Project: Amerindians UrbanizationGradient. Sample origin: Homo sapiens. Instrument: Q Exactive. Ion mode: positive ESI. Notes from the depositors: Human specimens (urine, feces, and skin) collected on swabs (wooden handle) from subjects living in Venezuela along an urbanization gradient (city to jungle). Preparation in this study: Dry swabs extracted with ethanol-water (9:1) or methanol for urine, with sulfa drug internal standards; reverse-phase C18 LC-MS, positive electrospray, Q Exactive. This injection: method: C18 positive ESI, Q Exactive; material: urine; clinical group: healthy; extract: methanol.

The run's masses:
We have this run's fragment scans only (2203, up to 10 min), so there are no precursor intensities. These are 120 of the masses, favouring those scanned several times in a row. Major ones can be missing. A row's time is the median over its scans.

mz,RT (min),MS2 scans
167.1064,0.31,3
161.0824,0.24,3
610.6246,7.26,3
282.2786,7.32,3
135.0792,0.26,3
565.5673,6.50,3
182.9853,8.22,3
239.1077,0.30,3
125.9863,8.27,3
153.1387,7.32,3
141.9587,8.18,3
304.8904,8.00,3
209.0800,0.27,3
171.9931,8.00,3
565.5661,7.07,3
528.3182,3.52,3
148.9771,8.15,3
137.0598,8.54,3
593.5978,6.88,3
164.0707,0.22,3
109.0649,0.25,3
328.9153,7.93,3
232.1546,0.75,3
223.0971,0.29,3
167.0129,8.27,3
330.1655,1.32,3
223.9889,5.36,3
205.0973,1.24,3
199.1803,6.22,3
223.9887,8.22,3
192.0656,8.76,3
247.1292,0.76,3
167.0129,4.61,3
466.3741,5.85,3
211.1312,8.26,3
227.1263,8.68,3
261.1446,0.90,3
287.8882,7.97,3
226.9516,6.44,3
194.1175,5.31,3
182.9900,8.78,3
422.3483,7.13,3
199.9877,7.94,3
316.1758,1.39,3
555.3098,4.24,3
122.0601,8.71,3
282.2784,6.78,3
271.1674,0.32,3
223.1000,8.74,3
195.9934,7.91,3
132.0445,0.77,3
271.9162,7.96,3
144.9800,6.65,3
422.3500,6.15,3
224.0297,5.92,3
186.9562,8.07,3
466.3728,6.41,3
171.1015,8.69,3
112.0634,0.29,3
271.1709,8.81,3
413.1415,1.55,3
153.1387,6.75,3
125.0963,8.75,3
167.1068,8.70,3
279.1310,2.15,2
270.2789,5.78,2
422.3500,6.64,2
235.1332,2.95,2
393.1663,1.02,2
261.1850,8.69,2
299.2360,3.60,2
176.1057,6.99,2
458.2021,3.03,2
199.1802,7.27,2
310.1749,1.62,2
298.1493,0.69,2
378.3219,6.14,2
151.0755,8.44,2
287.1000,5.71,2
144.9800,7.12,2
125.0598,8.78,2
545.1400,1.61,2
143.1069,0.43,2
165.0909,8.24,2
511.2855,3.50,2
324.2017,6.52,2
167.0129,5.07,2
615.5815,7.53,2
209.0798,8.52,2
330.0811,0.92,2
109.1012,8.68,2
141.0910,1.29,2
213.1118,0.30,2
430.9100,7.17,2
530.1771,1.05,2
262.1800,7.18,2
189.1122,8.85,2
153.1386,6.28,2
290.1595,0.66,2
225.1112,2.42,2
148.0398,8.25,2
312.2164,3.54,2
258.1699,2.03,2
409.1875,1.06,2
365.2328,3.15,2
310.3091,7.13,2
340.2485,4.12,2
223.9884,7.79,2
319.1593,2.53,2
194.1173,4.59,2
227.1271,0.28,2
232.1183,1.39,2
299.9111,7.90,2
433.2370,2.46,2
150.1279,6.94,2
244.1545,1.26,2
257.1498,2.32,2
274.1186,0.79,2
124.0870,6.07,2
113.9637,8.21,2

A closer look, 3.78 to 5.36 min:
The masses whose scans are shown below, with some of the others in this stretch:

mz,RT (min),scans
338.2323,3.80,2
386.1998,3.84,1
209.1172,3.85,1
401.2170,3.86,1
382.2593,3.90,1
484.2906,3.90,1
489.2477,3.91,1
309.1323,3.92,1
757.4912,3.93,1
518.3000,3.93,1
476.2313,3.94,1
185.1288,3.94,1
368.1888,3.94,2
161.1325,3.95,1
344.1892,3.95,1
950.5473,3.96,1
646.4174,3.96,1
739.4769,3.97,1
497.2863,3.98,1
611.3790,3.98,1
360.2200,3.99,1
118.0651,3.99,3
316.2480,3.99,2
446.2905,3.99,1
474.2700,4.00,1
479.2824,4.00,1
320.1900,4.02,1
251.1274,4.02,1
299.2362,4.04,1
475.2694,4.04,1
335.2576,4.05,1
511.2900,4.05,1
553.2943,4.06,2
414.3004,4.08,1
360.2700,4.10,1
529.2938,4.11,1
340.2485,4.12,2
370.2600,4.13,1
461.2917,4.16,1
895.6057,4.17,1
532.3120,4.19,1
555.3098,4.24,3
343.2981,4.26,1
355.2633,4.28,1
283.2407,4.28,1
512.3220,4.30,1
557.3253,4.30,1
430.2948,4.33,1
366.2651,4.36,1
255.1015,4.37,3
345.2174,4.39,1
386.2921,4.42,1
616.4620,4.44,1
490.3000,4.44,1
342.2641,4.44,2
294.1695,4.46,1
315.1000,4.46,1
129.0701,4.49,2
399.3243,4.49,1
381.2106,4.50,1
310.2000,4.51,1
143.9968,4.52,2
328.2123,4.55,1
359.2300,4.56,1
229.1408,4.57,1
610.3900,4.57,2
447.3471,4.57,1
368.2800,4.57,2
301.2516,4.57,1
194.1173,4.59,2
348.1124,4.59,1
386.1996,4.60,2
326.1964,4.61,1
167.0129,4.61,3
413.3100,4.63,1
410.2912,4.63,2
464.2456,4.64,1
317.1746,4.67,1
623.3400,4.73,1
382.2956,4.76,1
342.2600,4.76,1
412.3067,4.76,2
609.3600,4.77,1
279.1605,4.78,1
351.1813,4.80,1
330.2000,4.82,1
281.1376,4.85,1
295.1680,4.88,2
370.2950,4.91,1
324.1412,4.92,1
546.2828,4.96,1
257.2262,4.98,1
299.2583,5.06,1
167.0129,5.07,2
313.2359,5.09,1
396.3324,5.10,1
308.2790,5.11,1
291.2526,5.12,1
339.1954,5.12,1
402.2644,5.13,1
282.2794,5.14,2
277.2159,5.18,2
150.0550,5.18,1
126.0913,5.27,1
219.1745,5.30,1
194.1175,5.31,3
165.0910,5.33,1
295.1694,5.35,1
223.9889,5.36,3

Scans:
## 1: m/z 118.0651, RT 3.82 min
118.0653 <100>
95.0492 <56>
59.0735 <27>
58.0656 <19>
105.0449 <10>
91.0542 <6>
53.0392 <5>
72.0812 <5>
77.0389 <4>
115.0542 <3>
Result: Ion formula C8H8N+; adduct and structure open.

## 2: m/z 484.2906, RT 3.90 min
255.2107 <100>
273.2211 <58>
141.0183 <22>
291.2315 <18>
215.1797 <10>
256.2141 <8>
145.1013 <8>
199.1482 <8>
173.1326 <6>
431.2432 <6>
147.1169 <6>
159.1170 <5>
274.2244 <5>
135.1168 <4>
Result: [M+NH4]+ of C25H38O8; probably Androsterone glucuronide, CC12CCC3C(CCC4CC(OC5OC(C(=O)O)C(O)C(O)C5O)CCC43C)C1CCC2=O or a near isomer. Class: Steroids and steroid derivatives.
Peaks:
- 135.1168 C10H15+
- 141.0183 C6H5O4+
- 145.1013 C11H13+
- 147.1169 C11H15+
- 159.1170 C12H15+
- 173.1326 C13H17+
- 199.1482 C15H19+
- 215.1797 C16H23+
- 255.2107 C19H27+
- 273.2211 C19H29O+
- 291.2315 C19H31O2+
- 431.2432 C25H35O6+ loss of 2 H2O + NH3

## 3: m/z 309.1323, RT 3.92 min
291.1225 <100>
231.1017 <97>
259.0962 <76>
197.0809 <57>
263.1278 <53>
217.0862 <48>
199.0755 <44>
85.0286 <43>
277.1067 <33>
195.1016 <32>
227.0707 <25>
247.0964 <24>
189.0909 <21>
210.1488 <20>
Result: Likely formula C16H20O6 ([M+H]+, ion C16H21O6+). Class: Prenol lipids.
Peaks:
- 85.0286 C4H5O2+
- 189.0909 C12H13O2+
- 195.1016 C11H15O3+
- 197.0809 C10H13O4+
- 199.0755 C13H11O2+
- 217.0862 C13H13O3+ loss of C3H8O3
- 227.0707 C14H11O3+
- 231.1017 C14H15O3+ loss of C2H6O3
- 247.0964 C14H15O4+ loss of C2H6O2
- 259.0962 C15H15O4+
- 263.1278 C15H19O4+ loss of CH2O2
- 277.1067 C15H17O5+ loss of CH4O
- 291.1225 C16H19O5+ loss of H2O

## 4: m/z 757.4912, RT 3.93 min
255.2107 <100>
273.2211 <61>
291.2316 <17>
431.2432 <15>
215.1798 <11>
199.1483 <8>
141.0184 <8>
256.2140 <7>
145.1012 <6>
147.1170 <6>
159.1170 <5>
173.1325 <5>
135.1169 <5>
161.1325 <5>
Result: Fragments with one fitting formula: 173.1325 C13H17+, 159.1170 C12H15+, 147.1170 C11H15+, 145.1012 C11H13+, 135.1169 C10H15+.

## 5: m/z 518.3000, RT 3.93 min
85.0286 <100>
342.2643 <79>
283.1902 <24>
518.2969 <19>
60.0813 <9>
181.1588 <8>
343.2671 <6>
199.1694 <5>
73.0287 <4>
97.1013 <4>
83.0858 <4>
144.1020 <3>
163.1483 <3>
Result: Ranked ion formulas (unconfirmed): C22H48NO10S+, score 0.08. Fragments with one fitting formula: 85.0286 C4H5O2+, 60.0813 C3H10N+. Commonly read as 85.0286 (the acylcarnitine marker), though other structures fit.

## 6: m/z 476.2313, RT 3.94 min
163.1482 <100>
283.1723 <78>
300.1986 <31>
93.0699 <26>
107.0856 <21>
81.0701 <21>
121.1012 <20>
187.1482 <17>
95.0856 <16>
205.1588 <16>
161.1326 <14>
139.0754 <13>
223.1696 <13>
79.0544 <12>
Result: Ranked ion formulas (unconfirmed): C22H38NO8S+, score 0.41. Mass differences fit C6H8O6 to 300.1986. Fragments with one fitting formula: 163.1482 C12H19+, 161.1326 C12H17+, 121.1012 C9H13+, 107.0856 C8H11+, 95.0856 C7H11+, 93.0699 C7H9+, 81.0701 C6H9+, 79.0544 C6H7+.

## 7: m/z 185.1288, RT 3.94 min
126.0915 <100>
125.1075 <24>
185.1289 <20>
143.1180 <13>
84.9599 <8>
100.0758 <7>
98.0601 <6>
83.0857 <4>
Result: Likely formula C9H16N2O2 ([M+H]+, ion C9H17N2O2+).
Peaks:
- 83.0857 C6H11+
- 98.0601 C5H8NO+ loss of C4H9NO
- 100.0758 C5H10NO+ loss of C4H7NO
- 125.1075 C7H13N2+ loss of C2H4O2
- 126.0915 C7H12NO+ loss of C2H5NO
- 143.1180 C7H15N2O+ loss of C2H2O
- 185.1289 C9H17N2O2+ precursor
Chance of each structure for C9H16N2O2 [M+H]+:
- N-[3-(2-oxopyrrolidin-1-yl)propyl]acetamide, CC(=O)NCCCN1CCCC1=O: 0.35
- other: 0.65

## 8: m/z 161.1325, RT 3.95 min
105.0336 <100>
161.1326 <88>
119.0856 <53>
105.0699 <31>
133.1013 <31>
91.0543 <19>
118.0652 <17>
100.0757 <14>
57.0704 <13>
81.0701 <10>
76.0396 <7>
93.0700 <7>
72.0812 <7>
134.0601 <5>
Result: Best ion formula, uncertain: C12H17+.
Peaks:
- 57.0704 C4H9+
- 81.0701 C6H9+ loss of C6H8
- 91.0543 C7H7+ loss of C5H10
- 93.0700 C7H9+ loss of C5H8
- 105.0699 C8H9+ loss of C4H8
- 119.0856 C9H11+ loss of C3H6
- 133.1013 C10H13+ loss of C2H4
- 161.1326 C12H17+ precursor

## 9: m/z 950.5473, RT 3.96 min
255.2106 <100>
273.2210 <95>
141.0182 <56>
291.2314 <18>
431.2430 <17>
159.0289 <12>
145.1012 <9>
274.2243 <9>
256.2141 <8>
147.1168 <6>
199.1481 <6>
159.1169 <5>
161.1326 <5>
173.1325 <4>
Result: Elutes with scan 2, and together they fit one molecule, C25H38O8, as [M+NH4]+ there and [2M+NH4]+ here. Tentatively Androsterone glucuronide, CC12CCC3C(CCC4CC(OC5OC(C(=O)O)C(O)C(O)C5O)CCC43C)C1CCC2=O or a related isomer (C25H38O8, [2M+NH4]+). Class: Steroids and steroid derivatives. This ion alone may not settle the call.
Peaks:
- 141.0182 C6H5O4+
- 145.1012 C11H13+
- 147.1168 C11H15+
- 159.0289 C6H7O5+
- 159.1169 C12H15+
- 161.1326 C12H17+
- 173.1325 C13H17+
- 199.1481 C15H19+
- 255.2106 C19H27+
- 273.2210 C19H29O+
- 291.2314 C19H31O2+
- 431.2430 C25H35O6+

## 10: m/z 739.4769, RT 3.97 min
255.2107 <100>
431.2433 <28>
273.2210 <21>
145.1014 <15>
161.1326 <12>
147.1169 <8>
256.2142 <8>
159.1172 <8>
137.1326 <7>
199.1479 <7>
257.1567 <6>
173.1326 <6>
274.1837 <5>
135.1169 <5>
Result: Ranked ion formulas (unconfirmed): C36H71N2O11S+, score 0.15. Fragments with one fitting formula: 173.1326 C13H17+, 161.1326 C12H17+, 159.1172 C12H15+, 147.1169 C11H15+, 145.1014 C11H13+, 137.1326 C10H17+.

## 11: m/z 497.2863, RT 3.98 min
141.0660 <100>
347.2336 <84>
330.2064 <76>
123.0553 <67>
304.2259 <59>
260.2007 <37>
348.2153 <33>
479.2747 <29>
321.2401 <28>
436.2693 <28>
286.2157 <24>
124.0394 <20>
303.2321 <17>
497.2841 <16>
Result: Ion formula C25H41N2O8+; adduct and structure open.
Peaks:
- 123.0553 C6H7N2O+
- 124.0394 C6H6NO2+
- 141.0660 C6H9N2O2+
- 260.2007 C17H26NO+
- 286.2157 C19H28NO+
- 303.2321 C20H31O2+
- 304.2259 C19H30NO2+
- 321.2401 C15H33N2O5+
- 330.2064 C20H28NO3+
- 347.2336 C20H31N2O3+
- 436.2693 C24H38NO6+ loss of CH3NO2
- 479.2747 C25H39N2O7+ loss of H2O
- 497.2841 C25H41N2O8+ precursor

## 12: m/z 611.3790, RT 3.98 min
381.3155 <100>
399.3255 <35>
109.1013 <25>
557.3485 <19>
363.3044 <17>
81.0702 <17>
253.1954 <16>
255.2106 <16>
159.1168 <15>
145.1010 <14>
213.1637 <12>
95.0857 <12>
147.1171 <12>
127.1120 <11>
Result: Ion formula C33H55O10+; adduct and structure open. Class: Steroids and steroid derivatives.
Peaks:
- 81.0702 C6H9+
- 95.0857 C7H11+
- 109.1013 C8H13+
- 127.1120 C8H15O+
- 145.1010 C11H13+
- 147.1171 C11H15+
- 159.1168 C12H15+
- 213.1637 C16H21+
- 253.1954 C19H25+
- 255.2106 C19H27+
- 381.3155 C27H41O+
- 399.3255 C27H43O2+
- 557.3485 C33H49O7+ loss of 3 H2O

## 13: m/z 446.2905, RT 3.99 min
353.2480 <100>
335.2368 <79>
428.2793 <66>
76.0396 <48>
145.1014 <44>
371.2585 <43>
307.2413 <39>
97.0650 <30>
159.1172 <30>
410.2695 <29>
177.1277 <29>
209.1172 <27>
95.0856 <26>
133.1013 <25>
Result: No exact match. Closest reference: glycohyocholic acid, CC(CCC(=O)NCC(=O)O)C1CCC2C3C(O)C(O)C4CC(O)CCC4(C)C3CCC12C ([M+H-H2O]+ 448.3057), shifted by -2.0157 (-H2). That gives C26H40NO5+. Treat the relationship as a lead only.
Peaks:
- 76.0396 C2H6NO2+
- 95.0856 C7H11+
- 133.1013 C10H13+
- 145.1014 C11H13+
- 159.1172 C12H15+
- 177.1277 C12H17O+
- 307.2413 C23H31+
- 335.2368 C24H31O+
- 353.2480 C24H33O2+ loss of C2H7NO3
- 371.2585 C24H35O3+ loss of C2H5NO2
- 410.2695 C26H36NO3+ loss of 2 H2O
- 428.2793 C26H38NO4+ loss of H2O

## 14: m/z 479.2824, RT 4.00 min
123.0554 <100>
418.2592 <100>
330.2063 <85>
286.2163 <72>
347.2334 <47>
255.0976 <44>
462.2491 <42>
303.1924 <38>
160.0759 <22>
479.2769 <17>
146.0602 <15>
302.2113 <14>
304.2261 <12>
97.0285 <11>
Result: Fragments with one fitting formula: 123.0554 C6H7N2O+, 97.0285 C5H5O2+.

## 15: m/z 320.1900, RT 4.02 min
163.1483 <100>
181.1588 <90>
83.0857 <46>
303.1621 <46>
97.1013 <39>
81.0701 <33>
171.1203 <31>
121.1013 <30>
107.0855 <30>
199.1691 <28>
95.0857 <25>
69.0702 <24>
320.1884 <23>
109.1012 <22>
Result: Likely formula C15H29NO4S ([M+H]+, ion C15H30NO4S+). Class: Carboxylic acids and derivatives.
Peaks:
- 69.0702 C5H9+
- 81.0701 C6H9+
- 83.0857 C6H11+
- 95.0857 C7H11+
- 97.1013 C7H13+
- 107.0855 C8H11+
- 109.1012 C8H13+
- 121.1013 C9H13+
- 163.1483 C12H19+
- 171.1203 C10H19S+
- 181.1588 C12H21O+
- 199.1691 C12H23O2+
- 303.1621 C15H27O4S+ loss of NH3
- 320.1884 C15H30NO4S+ precursor
Chance of each structure for C15H29NO4S [M+H]+:
- CCCCCCCCCC(CC(=O)O)SCC(N)C(=O)O (in silico): 0.18
- other: 0.82

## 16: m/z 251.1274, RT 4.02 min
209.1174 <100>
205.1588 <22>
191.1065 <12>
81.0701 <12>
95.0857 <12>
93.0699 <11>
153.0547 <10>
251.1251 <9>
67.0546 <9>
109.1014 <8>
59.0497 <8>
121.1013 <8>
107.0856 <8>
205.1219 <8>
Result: Likely formula C14H18O4 ([M+H]+, ion C14H19O4+).
Peaks:
- 59.0497 C3H7O+
- 67.0546 C5H7+
- 81.0701 C6H9+
- 93.0699 C7H9+
- 95.0857 C7H11+
- 107.0856 C8H11+
- 109.1014 C8H13+
- 121.1013 C9H13+
- 153.0547 C8H9O3+ loss of C6H10O
- 191.1065 C12H15O2+ loss of C2H4O2
- 205.1219 C13H17O2+ loss of CH2O2
- 209.1174 C12H17O3+ loss of C2H2O
- 251.1251 C14H19O4+ precursor

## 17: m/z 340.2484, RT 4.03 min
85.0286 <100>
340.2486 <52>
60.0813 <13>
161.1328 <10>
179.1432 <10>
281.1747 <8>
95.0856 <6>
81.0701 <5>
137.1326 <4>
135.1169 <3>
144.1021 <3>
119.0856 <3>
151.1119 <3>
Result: Level 3: CAR 12:2 | C19H33NO4 | [M+H]+. The chain is known only by its carbons and double bonds.
Peaks:
- 60.0813 C3H10N+
- 81.0701 C6H9+
- 85.0286 C4H5O2+
- 95.0856 C7H11+
- 161.1328 C12H17+
- 179.1432 C12H19O+
- 281.1747 C16H25O4+ loss of C3H9N
- 340.2486 C19H34NO4+ precursor

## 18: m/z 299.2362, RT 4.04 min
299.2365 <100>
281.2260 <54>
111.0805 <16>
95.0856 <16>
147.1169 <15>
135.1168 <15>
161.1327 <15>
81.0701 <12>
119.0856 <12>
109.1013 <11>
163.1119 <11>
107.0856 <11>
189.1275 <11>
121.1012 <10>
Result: Ion formula C21H31O+; adduct and structure open.
Peaks:
- 81.0701 C6H9+
- 95.0856 C7H11+
- 107.0856 C8H11+
- 109.1013 C8H13+
- 111.0805 C7H11O+
- 119.0856 C9H11+
- 121.1012 C9H13+
- 135.1168 C10H15+
- 147.1169 C11H15+
- 161.1327 C12H17+
- 163.1119 C11H15O+
- 189.1275 C13H17O+
- 281.2260 C21H29+ loss of H2O
- 299.2365 C21H31O+ precursor

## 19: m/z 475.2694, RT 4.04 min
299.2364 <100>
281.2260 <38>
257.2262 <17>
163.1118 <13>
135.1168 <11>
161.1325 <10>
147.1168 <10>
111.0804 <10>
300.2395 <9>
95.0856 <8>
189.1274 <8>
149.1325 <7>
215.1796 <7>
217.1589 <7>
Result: Formula only (level 4): ion C27H39O7+; adduct uncertain.
Peaks:
- 95.0856 C7H11+
- 111.0804 C7H11O+
- 135.1168 C10H15+
- 147.1168 C11H15+
- 149.1325 C11H17+
- 161.1325 C12H17+
- 163.1118 C11H15O+
- 189.1274 C13H17O+
- 215.1796 C16H23+
- 217.1589 C15H21O+
- 257.2262 C19H29+
- 281.2260 C21H29+
- 299.2364 C21H31O+

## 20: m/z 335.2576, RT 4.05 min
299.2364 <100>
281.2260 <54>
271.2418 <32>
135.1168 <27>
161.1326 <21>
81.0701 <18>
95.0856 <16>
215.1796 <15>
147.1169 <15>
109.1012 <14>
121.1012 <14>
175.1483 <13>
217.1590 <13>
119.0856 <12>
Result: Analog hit: aphidicolin | CC1(CO)C(O)CCC2(C)C1CCC1CC3CC12CCC3(O)CO | [M+H-H2O]+ | delta +14.0157 | +CH2. That gives C21H35O3+. Suggests one more CH2 (methylated form or homolog). The formula is firmer than the structure.
Peaks:
- 81.0701 C6H9+
- 95.0856 C7H11+
- 109.1012 C8H13+
- 119.0856 C9H11+
- 121.1012 C9H13+
- 135.1168 C10H15+
- 147.1169 C11H15+
- 161.1326 C12H17+
- 175.1483 C13H19+
- 215.1796 C16H23+
- 217.1590 C15H21O+
- 271.2418 C20H31+ loss of CH2O2 + H2O
- 281.2260 C21H29+ loss of 3 H2O
- 299.2364 C21H31O+ loss of 2 H2O

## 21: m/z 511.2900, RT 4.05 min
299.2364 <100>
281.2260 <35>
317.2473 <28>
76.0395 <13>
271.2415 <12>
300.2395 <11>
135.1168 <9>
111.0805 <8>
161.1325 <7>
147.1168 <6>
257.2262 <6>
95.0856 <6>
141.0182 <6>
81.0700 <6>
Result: Tentatively 17alpha-hydroxypregnanolone glucuronide, CC(=O)C1(O)CCC2C3CCC4CC(OC5OC(C(=O)O)C(O)C(O)C5O)CCC4(C)C3CCC21C or a related isomer (C27H42O9, [M+H]+). Class: Steroids and steroid derivatives.
Peaks:
- 81.0700 C6H9+
- 95.0856 C7H11+
- 111.0805 C7H11O+
- 135.1168 C10H15+
- 141.0182 C6H5O4+
- 147.1168 C11H15+
- 161.1325 C12H17+
- 257.2262 C19H29+
- 271.2415 C20H31+
- 281.2260 C21H29+
- 299.2364 C21H31O+
- 317.2473 C21H33O2+
Chance of each structure for C27H42O9 [M+H]+:
- 17alpha-hydroxypregnanolone glucuronide, CC(=O)C1(O)CCC2C3CCC4CC(OC5OC(C(=O)O)C(O)C(O)C5O)CCC4(C)C3CCC21C: 0.41
- CC12CCC(O)CC1CCC1C2CCC2(C)C(C(=O)COC3OC(C(=O)O)C(O)C(O)C3O)CCC12: 0.06
- other: 0.53

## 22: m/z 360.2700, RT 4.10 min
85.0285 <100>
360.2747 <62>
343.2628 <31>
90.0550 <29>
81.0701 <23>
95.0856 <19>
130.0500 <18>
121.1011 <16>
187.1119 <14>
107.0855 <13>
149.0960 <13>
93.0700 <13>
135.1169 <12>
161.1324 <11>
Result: Fragments with one fitting formula: 161.1324 C12H17+, 135.1169 C10H15+, 130.0500 C5H8NO3+, 121.1011 C9H13+, 107.0855 C8H11+, 95.0856 C7H11+, 93.0700 C7H9+, 90.0550 C3H8NO2+, 85.0285 C4H5O2+, 81.0701 C6H9+.

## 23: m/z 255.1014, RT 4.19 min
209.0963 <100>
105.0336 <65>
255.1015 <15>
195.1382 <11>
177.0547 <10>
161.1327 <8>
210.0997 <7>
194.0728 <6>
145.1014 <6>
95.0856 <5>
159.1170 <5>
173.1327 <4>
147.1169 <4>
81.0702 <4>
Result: Ion formula C16H15O3+; adduct and structure open. Class: Benzene and substituted derivatives.
Peaks:
- 81.0702 C6H9+
- 105.0336 C7H5O+
- 177.0547 C10H9O3+ loss of C6H6
- 209.0963 C15H13O+ loss of CH2O2
- 255.1015 C16H15O3+ precursor

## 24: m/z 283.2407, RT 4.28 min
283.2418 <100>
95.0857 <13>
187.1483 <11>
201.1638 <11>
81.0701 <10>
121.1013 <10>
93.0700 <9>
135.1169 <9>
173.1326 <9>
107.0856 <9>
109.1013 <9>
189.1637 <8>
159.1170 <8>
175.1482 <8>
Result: Ion formula C21H31+; adduct and structure open.
Peaks:
- 81.0701 C6H9+
- 93.0700 C7H9+
- 95.0857 C7H11+
- 107.0856 C8H11+
- 109.1013 C8H13+
- 121.1013 C9H13+
- 135.1169 C10H15+
- 159.1170 C12H15+
- 173.1326 C13H17+
- 175.1482 C13H19+
- 187.1483 C14H19+ loss of C7H12
- 189.1637 C14H21+ loss of C7H10
- 201.1638 C15H21+ loss of C6H10
- 283.2418 C21H31+ precursor
Chance of each structure for C21H34O2 [M+H-2H2O]+:
- C=CC1CCC2C3C(O)CC4CC(O)CCC4(C)C3CCC12C: 0.13
- C=CC1CCC2C3CCC4CC(O)CCC4(C)C3CC(O)C12C: 0.09
- other: 0.78

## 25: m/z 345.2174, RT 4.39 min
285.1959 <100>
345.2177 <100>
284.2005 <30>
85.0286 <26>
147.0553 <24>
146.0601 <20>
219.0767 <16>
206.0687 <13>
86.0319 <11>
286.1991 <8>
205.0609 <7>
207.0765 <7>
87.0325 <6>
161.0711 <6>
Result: Ion formula C20H29N2O3+; adduct and structure open.
Peaks:
- 85.0286 C4H5O2+
- 146.0601 C9H8NO+
- 147.0553 C8H7N2O+
- 161.0711 C9H9N2O+
- 205.0609 C10H9N2O3+
- 206.0687 C10H10N2O3+•
- 207.0765 C10H11N2O3+
- 219.0767 C11H11N2O3+
- 284.2005 C19H26NO+ loss of CH3NO2
- 285.1959 C18H25N2O+ loss of C2H4O2
- 345.2177 C20H29N2O3+ precursor

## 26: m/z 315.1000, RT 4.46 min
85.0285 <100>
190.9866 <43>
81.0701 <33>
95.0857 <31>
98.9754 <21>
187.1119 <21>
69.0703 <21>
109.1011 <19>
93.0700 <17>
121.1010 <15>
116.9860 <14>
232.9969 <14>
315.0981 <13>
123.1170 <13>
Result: Fragments with one fitting formula: 123.1170 C9H15+, 121.1010 C9H13+, 109.1011 C8H13+, 95.0857 C7H11+, 93.0700 C7H9+, 85.0285 C4H5O2+, 81.0701 C6H9+, 69.0703 C5H9+.

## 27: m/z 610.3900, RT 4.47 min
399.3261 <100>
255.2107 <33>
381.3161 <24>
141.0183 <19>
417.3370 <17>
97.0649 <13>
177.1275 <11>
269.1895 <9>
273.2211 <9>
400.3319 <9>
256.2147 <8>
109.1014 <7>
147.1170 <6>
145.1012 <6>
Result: Ranked ion formulas (unconfirmed): C40H52NO4+, score 0.44. Fragments with one fitting formula: 147.1170 C11H15+, 145.1012 C11H13+, 109.1014 C8H13+, 97.0649 C6H9O+.

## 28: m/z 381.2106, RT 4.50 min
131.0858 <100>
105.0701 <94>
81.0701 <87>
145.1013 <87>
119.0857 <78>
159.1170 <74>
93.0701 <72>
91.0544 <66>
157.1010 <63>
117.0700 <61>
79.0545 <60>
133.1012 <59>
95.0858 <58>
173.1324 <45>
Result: Ranked ion formulas (unconfirmed): C17H33O9+, score 0.40. Fragments with one fitting formula: 173.1324 C13H17+, 159.1170 C12H15+, 157.1010 C12H13+, 145.1013 C11H13+, 133.1012 C10H13+, 131.0858 C10H11+, 119.0857 C9H11+, 117.0700 C9H9+, 105.0701 C8H9+, 95.0858 C7H11+, 93.0701 C7H9+, 91.0544 C7H7+, 81.0701 C6H9+, 79.0545 C6H7+. Commonly read as 91.0544 (benzyl or tropylium), though other structures fit.

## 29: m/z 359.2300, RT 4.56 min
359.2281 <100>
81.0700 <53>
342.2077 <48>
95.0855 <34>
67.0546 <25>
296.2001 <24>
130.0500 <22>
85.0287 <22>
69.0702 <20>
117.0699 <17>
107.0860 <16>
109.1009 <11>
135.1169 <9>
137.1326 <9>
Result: Fragments with one fitting formula: 137.1326 C10H17+, 135.1169 C10H15+, 130.0500 C5H8NO3+, 117.0699 C9H9+, 109.1009 C8H13+, 107.0860 C8H11+, 95.0855 C7H11+, 85.0287 C4H5O2+, 81.0700 C6H9+, 69.0702 C5H9+, 67.0546 C5H7+.

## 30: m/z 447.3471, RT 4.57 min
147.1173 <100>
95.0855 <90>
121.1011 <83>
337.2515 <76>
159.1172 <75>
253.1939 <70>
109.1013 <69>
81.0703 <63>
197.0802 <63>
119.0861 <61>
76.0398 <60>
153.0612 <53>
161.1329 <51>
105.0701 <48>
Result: Ion formula C28H47O4+; adduct and structure open.
Peaks:
- 81.0703 C6H9+
- 95.0855 C7H11+
- 105.0701 C8H9+
- 109.1013 C8H13+
- 119.0861 C9H11+
- 121.1011 C9H13+
- 147.1173 C11H15+
- 159.1172 C12H15+
- 161.1329 C12H17+
- 197.0802 C10H13O4+

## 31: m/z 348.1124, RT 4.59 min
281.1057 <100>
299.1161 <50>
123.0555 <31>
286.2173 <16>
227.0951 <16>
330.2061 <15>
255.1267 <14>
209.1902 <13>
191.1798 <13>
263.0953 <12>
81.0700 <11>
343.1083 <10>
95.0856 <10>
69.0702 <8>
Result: Fragments with one fitting formula: 123.0555 C6H7N2O+, 95.0856 C7H11+, 81.0700 C6H9+, 69.0702 C5H9+.

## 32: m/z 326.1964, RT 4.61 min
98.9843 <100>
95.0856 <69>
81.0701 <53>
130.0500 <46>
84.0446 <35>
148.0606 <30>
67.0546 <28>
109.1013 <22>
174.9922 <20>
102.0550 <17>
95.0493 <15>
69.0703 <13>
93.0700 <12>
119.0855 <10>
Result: Likely formula C17H27NO5 ([M+H]+, ion C17H28NO5+). Class: Carboxylic acids and derivatives.
Peaks:
- 67.0546 C5H7+
- 69.0703 C5H9+
- 81.0701 C6H9+
- 84.0446 C4H6NO+
- 93.0700 C7H9+
- 95.0493 C6H7O+
- 95.0856 C7H11+
- 102.0550 C4H8NO2+
- 109.1013 C8H13+
- 119.0855 C9H11+
- 130.0500 C5H8NO3+
- 148.0606 C5H10NO4+

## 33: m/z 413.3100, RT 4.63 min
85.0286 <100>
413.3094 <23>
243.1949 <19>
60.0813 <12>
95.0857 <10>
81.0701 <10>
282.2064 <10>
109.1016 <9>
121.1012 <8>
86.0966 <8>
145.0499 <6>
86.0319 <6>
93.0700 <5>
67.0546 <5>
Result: Fragments with one fitting formula: 121.1012 C9H13+, 109.1016 C8H13+, 95.0857 C7H11+, 93.0700 C7H9+, 86.0966 C5H12N+, 85.0286 C4H5O2+, 81.0701 C6H9+, 67.0546 C5H7+, 60.0813 C3H10N+. Commonly read as 85.0286 (the acylcarnitine marker), though other structures fit.

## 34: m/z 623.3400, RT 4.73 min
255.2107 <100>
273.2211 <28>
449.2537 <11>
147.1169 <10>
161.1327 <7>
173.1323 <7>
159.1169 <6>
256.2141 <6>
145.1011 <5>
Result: Likely formula C33H50O11 ([M+H]+, ion C33H51O11+). Class: Steroids and steroid derivatives.
Peaks:
- 145.1011 C11H13+
- 147.1169 C11H15+
- 159.1169 C12H15+
- 161.1327 C12H17+
- 173.1323 C13H17+
- 255.2107 C19H27+
- 273.2211 C19H29O+
- 449.2537 C25H37O7+
Chance of each structure for C33H50O11 [M+H]+:
- CC1C2C(CC3C4CCC5CC(OC6OC(C(=O)O)C(O)C(O)C6O)CCC5(C)C4CCC32C)OC12CCC(C(=O)O)CO2 (in silico): 0.14
- other: 0.86

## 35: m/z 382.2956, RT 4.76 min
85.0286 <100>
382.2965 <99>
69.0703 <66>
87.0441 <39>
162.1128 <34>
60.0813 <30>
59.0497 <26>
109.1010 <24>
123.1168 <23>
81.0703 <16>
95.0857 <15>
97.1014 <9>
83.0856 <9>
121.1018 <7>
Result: Ion formula C22H40NO4+; adduct and structure open.
Peaks:
- 59.0497 C3H7O+
- 60.0813 C3H10N+
- 69.0703 C5H9+
- 81.0703 C6H9+
- 83.0856 C6H11+
- 85.0286 C4H5O2+
- 87.0441 C4H7O2+
- 95.0857 C7H11+
- 97.1014 C7H13+
- 109.1010 C8H13+
- 121.1018 C9H13+
- 123.1168 C9H15+
- 162.1128 C7H16NO3+
- 382.2965 C22H40NO4+ precursor

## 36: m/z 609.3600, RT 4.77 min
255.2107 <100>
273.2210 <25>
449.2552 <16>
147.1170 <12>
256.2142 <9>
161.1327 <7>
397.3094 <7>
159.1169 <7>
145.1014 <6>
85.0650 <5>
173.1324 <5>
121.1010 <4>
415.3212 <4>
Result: Likely formula C33H52O10 ([M+H]+, ion C33H53O10+). Class: Steroids and steroid derivatives.
Peaks:
- 85.0650 C5H9O+
- 121.1010 C9H13+
- 145.1014 C11H13+
- 147.1170 C11H15+
- 159.1169 C12H15+
- 161.1327 C12H17+
- 173.1324 C13H17+
- 255.2107 C19H27+
- 273.2210 C19H29O+
- 397.3094 C27H41O2+
- 415.3212 C27H43O3+
- 449.2552 C25H37O7+

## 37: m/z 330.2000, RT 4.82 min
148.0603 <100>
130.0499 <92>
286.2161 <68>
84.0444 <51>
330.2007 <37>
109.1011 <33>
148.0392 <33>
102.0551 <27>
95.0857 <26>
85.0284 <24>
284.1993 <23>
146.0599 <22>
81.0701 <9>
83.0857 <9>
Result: Fragments with one fitting formula: 130.0499 C5H8NO3+, 109.1011 C8H13+, 102.0551 C4H8NO2+, 95.0857 C7H11+, 85.0284 C4H5O2+, 84.0444 C4H6NO+, 83.0857 C6H11+, 81.0701 C6H9+. Commonly read as 84.0444 (glutamate or glutamine fragment), though other structures fit.

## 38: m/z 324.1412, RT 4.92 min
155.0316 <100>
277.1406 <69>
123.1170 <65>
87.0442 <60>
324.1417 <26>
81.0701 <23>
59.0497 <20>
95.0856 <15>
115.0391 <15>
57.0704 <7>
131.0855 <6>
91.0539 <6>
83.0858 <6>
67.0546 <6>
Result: Likely formula C14H23NO6 ([M+Na]+, ion C14H23NNaO6+). Class: Fatty Acyls.
Peaks:
- 57.0704 C4H9+
- 59.0497 C3H7O+
- 67.0546 C5H7+
- 81.0701 C6H9+
- 83.0858 C6H11+
- 87.0442 C4H7O2+
- 91.0539 C7H7+
- 95.0856 C7H11+
- 115.0391 C5H7O3+
- 123.1170 C9H15+
- 131.0855 C10H11+
- 155.0316 C5H8NaO4+
- 324.1417 C14H23NNaO6+ precursor

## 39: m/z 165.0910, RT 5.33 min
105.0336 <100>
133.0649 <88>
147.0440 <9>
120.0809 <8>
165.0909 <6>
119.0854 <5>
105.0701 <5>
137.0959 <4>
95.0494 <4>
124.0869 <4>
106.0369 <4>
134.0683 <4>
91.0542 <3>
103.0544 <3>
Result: Ion formula C10H13O2+; adduct and structure open.
Peaks:
- 95.0494 C6H7O+ loss of C4H6O
- 105.0336 C7H5O+ loss of C3H8O
- 105.0701 C8H9+ loss of C2H4O2
- 119.0854 C9H11+ loss of CH2O2
- 133.0649 C9H9O+ loss of CH4O
- 137.0959 C9H13O+ loss of CO
- 165.0909 C10H13O2+ precursor

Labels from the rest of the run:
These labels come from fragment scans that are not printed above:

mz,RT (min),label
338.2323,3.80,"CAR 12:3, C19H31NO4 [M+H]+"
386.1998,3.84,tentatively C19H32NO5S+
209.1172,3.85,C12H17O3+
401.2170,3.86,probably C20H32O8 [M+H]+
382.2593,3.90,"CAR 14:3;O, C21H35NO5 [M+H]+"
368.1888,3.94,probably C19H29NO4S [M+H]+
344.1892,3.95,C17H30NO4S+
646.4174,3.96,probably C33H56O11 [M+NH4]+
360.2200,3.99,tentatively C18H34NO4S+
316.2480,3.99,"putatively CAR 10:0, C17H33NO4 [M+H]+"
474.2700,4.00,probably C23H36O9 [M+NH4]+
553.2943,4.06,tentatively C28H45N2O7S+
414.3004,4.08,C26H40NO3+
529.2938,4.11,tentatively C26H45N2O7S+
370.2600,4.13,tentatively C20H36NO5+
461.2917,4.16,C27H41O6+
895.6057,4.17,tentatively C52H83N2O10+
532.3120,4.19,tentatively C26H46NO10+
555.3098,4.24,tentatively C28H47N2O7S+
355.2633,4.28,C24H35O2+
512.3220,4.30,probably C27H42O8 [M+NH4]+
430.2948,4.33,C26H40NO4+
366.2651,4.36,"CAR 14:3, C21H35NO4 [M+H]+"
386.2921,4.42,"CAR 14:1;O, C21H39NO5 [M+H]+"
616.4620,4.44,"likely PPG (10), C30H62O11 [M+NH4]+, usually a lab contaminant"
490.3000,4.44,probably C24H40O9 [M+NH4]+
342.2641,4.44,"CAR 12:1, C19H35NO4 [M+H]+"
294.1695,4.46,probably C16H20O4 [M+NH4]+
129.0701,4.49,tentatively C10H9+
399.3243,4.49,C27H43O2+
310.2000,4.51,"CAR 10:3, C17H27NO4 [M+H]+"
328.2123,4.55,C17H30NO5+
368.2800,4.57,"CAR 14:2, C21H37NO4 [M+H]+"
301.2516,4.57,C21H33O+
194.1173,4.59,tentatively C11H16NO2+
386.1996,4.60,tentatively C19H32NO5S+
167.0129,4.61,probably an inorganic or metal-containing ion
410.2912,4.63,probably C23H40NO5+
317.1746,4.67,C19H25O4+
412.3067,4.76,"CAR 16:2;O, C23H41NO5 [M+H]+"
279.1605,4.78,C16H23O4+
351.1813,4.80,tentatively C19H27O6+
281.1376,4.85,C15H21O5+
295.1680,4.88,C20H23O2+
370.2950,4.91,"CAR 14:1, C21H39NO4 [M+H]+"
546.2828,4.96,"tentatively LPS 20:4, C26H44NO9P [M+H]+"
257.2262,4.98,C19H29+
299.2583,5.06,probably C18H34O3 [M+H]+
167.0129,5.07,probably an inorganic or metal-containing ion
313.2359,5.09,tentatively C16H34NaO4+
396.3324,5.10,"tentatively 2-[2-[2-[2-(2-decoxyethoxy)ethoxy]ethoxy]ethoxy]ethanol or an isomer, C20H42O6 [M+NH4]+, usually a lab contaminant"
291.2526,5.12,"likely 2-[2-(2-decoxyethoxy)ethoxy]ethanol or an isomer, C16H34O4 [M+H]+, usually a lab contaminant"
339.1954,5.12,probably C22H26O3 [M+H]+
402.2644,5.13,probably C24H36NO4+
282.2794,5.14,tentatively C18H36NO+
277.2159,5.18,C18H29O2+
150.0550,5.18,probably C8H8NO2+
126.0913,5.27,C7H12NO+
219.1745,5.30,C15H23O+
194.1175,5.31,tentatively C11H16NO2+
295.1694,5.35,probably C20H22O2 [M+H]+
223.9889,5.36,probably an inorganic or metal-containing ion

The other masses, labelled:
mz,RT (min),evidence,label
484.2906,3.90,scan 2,"likely Androsterone glucuronide or an isomer, C25H38O8 [M+NH4]+"
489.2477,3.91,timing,probably [M+Na]+ of the molecule that gives 484.2906 (likely Androsterone glucuronide or an isomer)
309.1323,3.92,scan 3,probably C16H20O6 [M+H]+
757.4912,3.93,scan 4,no label
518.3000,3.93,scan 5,no label
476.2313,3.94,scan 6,no label
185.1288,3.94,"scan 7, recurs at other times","probably C9H16N2O2 [M+H]+ (perhaps background, or a peak's tail)"
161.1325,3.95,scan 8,tentatively C12H17+
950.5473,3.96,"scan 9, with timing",probably [2M+NH4]+ of the molecule that gives 484.2906 (likely Androsterone glucuronide or an isomer)
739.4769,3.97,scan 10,no label
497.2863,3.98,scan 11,C25H41N2O8+
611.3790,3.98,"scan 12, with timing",probably [M+H-H2O]+ of the molecule that gives 646.4174 (C33H56O11)
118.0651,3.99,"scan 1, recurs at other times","probably C8H8N+ (perhaps background, or a peak's tail)"
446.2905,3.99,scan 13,C26H40NO5+
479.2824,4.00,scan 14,no label
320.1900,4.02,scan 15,probably C15H29NO4S [M+H]+
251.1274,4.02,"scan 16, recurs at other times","probably C14H18O4 [M+H]+ (perhaps background, or a peak's tail)"
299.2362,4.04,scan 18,C21H31O+
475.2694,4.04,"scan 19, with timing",probably [M+H-2H2O]+ of the molecule that gives 511.2900 (tentatively 17alpha-hydroxypregnanolone glucuronide or an isomer)
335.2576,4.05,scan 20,C21H35O3+
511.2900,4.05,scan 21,"tentatively 17alpha-hydroxypregnanolone glucuronide or an isomer, C27H42O9 [M+H]+"
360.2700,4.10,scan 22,no label
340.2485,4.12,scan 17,"CAR 12:2, C19H33NO4 [M+H]+"
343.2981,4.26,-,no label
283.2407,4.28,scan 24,C21H31+
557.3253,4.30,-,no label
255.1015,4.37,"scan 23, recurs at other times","C16H15O3+ (perhaps background, or a peak's tail)"
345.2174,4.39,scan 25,C20H29N2O3+
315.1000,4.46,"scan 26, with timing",probably [M+K]+ of the molecule that gives 294.1695 (C16H20O4)
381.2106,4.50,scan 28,no label
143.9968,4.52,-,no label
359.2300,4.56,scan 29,no label
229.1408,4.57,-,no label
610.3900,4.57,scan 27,no label
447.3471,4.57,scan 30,C28H47O4+
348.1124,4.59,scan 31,no label
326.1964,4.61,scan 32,probably C17H27NO5 [M+H]+
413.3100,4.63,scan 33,no label
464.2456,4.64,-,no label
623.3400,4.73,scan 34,probably C33H50O11 [M+H]+
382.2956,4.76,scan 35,C22H40NO4+
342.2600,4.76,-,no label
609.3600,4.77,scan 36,probably C33H52O10 [M+H]+
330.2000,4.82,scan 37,no label
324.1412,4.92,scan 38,probably C14H23NO6 [M+Na]+
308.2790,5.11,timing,"probably [M+NH4]+ of the molecule that gives 291.2526 (likely 2-[2-(2-decoxyethoxy)ethoxy]ethanol or an isomer), usually a lab contaminant"
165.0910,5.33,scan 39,C10H13O2+

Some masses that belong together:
- At 3.90 min, 3 masses probably come from one molecule, likely Androsterone glucuronide or an isomer (C25H38O8): 484.2906 [M+NH4]+, 489.2477 [M+Na]+ and 950.5473 [2M+NH4]+.
- At 3.96 min, 2 masses probably come from one molecule, C33H56O11: 646.4174 [M+NH4]+ and 611.3790 [M+H-H2O]+.
- At 4.05 min, 2 masses probably come from one molecule, tentatively 17alpha-hydroxypregnanolone glucuronide or an isomer (C27H42O9): 511.2900 [M+H]+ and 475.2694 [M+H-2H2O]+.
- At 4.46 min, 2 masses probably come from one molecule, C16H20O4: 294.1695 [M+NH4]+ and 315.1000 [M+K]+.
- At 5.12 min, 2 masses probably come from one molecule, likely 2-[2-(2-decoxyethoxy)ethoxy]ethanol or an isomer (C16H34O4), usually a lab contaminant: 291.2526 [M+H]+ and 308.2790 [M+NH4]+.